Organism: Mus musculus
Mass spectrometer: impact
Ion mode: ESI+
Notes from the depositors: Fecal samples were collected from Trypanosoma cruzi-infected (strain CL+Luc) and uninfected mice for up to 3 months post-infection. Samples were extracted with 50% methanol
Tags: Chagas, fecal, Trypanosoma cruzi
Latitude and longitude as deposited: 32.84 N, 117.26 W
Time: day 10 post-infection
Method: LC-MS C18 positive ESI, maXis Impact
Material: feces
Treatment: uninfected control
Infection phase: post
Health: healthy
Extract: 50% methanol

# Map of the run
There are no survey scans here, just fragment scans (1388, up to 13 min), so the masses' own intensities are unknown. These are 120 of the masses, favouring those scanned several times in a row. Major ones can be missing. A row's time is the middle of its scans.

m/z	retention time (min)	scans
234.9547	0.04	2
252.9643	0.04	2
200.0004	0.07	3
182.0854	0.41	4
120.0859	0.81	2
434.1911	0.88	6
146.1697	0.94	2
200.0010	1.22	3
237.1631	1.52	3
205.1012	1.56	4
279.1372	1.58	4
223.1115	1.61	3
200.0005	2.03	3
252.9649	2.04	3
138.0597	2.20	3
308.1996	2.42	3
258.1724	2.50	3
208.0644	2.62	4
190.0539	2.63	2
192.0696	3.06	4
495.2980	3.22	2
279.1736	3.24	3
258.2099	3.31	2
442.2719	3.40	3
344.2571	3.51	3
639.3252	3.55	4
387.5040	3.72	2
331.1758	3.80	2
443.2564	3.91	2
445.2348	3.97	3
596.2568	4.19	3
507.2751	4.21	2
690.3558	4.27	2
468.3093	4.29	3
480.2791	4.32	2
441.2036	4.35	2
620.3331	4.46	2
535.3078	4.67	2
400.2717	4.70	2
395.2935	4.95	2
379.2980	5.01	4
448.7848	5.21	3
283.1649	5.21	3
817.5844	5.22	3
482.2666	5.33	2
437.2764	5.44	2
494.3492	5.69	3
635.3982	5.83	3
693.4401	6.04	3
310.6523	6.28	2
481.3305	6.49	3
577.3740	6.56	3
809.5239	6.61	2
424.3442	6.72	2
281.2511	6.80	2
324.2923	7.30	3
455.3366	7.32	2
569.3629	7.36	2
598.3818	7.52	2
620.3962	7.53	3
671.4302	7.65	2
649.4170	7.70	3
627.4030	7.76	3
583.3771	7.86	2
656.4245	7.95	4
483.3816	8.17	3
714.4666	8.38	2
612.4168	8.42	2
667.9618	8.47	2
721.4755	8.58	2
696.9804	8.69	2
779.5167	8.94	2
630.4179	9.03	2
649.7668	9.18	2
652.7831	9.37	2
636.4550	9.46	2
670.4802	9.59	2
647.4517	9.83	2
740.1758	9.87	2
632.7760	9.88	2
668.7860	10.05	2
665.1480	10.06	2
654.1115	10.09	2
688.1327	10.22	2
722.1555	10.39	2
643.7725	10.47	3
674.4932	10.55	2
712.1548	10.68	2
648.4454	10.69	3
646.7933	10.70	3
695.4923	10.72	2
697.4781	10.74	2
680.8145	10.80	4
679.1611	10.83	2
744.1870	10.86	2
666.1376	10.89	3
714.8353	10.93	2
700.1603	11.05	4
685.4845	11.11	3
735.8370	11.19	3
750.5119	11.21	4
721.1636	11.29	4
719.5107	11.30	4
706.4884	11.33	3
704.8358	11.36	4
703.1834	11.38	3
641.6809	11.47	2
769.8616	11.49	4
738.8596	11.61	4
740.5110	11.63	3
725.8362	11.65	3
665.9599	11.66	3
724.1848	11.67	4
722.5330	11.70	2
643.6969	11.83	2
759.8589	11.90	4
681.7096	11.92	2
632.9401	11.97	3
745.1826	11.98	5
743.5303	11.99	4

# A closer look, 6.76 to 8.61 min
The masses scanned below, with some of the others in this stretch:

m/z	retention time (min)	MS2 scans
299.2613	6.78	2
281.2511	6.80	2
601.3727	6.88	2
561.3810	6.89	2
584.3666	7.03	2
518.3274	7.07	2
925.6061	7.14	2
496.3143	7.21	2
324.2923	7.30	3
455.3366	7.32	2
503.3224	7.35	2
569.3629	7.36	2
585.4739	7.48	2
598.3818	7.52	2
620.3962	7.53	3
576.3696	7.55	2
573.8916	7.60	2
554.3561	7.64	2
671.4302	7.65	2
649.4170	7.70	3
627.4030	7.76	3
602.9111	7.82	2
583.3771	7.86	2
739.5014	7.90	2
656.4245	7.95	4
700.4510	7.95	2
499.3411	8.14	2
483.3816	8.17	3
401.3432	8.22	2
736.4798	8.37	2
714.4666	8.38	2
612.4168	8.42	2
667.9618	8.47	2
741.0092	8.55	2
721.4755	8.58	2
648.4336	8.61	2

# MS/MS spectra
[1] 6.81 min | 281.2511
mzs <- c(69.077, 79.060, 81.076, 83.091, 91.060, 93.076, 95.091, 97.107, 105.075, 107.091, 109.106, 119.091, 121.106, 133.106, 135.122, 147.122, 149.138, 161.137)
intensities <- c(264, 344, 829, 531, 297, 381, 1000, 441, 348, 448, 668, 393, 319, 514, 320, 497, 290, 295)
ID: Composition C18H33O2+; not identified further. Much of the strong signal is not assigned to this ion.

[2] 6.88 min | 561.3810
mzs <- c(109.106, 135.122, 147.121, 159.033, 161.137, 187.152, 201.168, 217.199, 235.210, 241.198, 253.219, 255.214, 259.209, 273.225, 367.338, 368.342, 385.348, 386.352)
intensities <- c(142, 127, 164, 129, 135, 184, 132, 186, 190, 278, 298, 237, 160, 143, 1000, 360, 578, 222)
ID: Best ion formula, uncertain: C33H53O7+. Another ion of the same compound would help confirm this.

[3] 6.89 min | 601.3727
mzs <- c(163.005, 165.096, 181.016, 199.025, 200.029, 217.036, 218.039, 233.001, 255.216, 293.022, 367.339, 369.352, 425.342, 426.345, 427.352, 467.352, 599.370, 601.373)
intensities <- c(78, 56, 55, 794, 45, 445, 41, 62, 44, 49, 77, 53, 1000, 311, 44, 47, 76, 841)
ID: Best ion formula, uncertain: C33H54NaO8+. Another ion of the same compound would help confirm this.
Fragment ions:
  467.352: C29H48NaO3+
  425.342: C27H46NaO2+
  367.339: C27H43+
  217.036: C8H9O7+
  199.025: C8H7O6+

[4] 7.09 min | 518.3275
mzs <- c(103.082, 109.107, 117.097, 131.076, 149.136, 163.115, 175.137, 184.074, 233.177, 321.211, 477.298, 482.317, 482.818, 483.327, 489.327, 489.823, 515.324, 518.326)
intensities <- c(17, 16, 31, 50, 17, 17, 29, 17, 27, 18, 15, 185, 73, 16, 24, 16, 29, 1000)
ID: Best ion formula, uncertain: C26H49NO7P+. This scan alone may not settle the call.

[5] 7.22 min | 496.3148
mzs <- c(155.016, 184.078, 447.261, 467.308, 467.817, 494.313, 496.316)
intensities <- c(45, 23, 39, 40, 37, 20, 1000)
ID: Best ion formula, uncertain: C24H48O8P+. The selected precursor is its M+1 isotope peak.

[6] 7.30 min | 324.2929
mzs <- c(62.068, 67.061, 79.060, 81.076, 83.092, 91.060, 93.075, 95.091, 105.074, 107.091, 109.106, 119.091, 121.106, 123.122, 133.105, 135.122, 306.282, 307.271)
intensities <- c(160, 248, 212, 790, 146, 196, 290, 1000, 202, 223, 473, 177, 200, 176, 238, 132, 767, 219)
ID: Best ion formula, uncertain: C20H38NO2+. This scan alone may not settle the call. Much of the strong signal is not assigned to this ion.

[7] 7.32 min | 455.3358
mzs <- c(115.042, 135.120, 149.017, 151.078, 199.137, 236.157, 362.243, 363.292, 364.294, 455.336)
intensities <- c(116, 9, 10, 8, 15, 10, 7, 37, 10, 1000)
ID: Composition C24H48NaO6+; not identified further. This scan alone may not settle the call.

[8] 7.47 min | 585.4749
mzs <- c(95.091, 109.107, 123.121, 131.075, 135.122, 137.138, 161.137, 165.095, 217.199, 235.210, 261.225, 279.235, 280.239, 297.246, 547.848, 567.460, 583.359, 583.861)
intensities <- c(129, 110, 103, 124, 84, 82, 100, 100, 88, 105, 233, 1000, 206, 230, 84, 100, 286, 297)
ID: Best ion formula, uncertain: C34H65O7+. This scan alone may not settle the call. Much of the strong signal is not assigned to this ion.

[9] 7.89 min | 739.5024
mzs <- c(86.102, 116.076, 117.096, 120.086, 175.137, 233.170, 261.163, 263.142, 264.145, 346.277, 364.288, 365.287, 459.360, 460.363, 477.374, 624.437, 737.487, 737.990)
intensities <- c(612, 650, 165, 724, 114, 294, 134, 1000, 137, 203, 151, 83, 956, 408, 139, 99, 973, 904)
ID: Best ion formula, uncertain: C42H67N4O7+. This scan alone may not settle the call.

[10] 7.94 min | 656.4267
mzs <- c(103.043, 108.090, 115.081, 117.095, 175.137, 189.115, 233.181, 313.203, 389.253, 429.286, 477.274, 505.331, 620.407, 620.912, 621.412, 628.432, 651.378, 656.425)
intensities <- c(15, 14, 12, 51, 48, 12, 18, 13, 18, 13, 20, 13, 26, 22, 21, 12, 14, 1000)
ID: Losses from the precursor: CO to 628.432, 2 H2O to 620.407. No confident formula. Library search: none.

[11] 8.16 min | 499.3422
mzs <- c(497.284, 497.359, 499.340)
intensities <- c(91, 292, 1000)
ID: Best ion formula, uncertain: C29H48NaO5+. This scan alone may not settle the call.

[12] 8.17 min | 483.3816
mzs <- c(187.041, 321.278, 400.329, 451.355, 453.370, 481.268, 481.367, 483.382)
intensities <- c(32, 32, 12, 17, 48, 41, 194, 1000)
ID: Best ion formula, uncertain: C30H52NaO3+. This scan alone may not settle the call.

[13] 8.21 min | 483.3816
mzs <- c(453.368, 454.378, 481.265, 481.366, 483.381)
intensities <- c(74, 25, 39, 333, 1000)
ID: Best ion formula, uncertain: C30H52NaO3+. This scan alone may not settle the call.

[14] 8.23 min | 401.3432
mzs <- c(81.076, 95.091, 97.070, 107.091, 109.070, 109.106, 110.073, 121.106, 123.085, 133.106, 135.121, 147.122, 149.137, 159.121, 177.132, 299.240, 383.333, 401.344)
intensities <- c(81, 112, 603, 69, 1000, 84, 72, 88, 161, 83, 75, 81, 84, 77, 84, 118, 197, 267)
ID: Likely formula C27H44O2 ([M+H]+, ion C27H45O2+). Much of the strong signal is not assigned to this ion.

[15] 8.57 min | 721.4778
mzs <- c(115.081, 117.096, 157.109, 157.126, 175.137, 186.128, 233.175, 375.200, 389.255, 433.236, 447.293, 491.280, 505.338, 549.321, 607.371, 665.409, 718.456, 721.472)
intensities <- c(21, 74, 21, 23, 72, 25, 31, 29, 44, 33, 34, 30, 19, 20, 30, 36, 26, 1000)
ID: Small ions: 157.109 C6H13N4O+. No confident formula. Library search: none.

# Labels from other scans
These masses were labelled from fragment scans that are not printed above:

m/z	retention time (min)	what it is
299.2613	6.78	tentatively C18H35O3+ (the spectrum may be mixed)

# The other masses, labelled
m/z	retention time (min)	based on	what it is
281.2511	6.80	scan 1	probably C18H33O2+ (the spectrum may be mixed)
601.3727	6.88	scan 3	tentatively C33H54NaO8+
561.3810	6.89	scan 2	tentatively C33H53O7+
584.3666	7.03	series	probably a PEG-type polymer or detergent, one of a series 44.026 Da apart in neutral mass
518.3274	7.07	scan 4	tentatively C26H49NO7P+, in a PEG-type series, so probably a contaminant
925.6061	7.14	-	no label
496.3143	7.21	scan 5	perhaps an isotope peak of C24H48O8P+, in a PEG-type series, so probably a contaminant
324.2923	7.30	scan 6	tentatively C20H38NO2+ (the spectrum may be mixed)
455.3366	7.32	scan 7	probably C24H48NaO6+
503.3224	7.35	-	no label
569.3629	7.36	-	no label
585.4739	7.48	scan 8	tentatively C34H65O7+ (the spectrum may be mixed)
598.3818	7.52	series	probably a PEG-type polymer or detergent, one of a series 44.026 Da apart in neutral mass
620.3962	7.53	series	probably a PEG-type polymer or detergent, one of a series 44.026 Da apart in neutral mass
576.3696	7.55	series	probably a PEG-type polymer or detergent, one of a series 44.026 Da apart in neutral mass
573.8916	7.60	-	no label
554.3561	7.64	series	probably a PEG-type polymer or detergent, one of a series 44.026 Da apart in neutral mass
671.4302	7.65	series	probably a PEG-type polymer or detergent, one of a series 44.026 Da apart in neutral mass
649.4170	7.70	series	probably a PEG-type polymer or detergent, one of a series 44.026 Da apart in neutral mass
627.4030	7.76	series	probably a PEG-type polymer or detergent, one of a series 44.026 Da apart in neutral mass
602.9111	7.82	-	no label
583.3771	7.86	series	probably a PEG-type polymer or detergent, one of a series 44.026 Da apart in neutral mass
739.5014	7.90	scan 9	tentatively C42H67N4O7+
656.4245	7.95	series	probably a PEG-type polymer or detergent, one of a series 44.026 Da apart in neutral mass
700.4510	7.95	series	probably a PEG-type polymer or detergent, one of a series 44.026 Da apart in neutral mass
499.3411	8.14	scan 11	tentatively C29H48NaO5+
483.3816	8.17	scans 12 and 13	tentatively C30H52NaO3+
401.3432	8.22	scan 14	probably C27H44O2 [M+H]+ (the spectrum may be mixed)
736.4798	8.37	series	probably a PEG-type polymer or detergent, one of a series 44.026 Da apart in neutral mass
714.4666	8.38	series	probably a PEG-type polymer or detergent, one of a series 44.026 Da apart in neutral mass
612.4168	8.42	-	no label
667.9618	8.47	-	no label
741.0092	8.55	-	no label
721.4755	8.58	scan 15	no label
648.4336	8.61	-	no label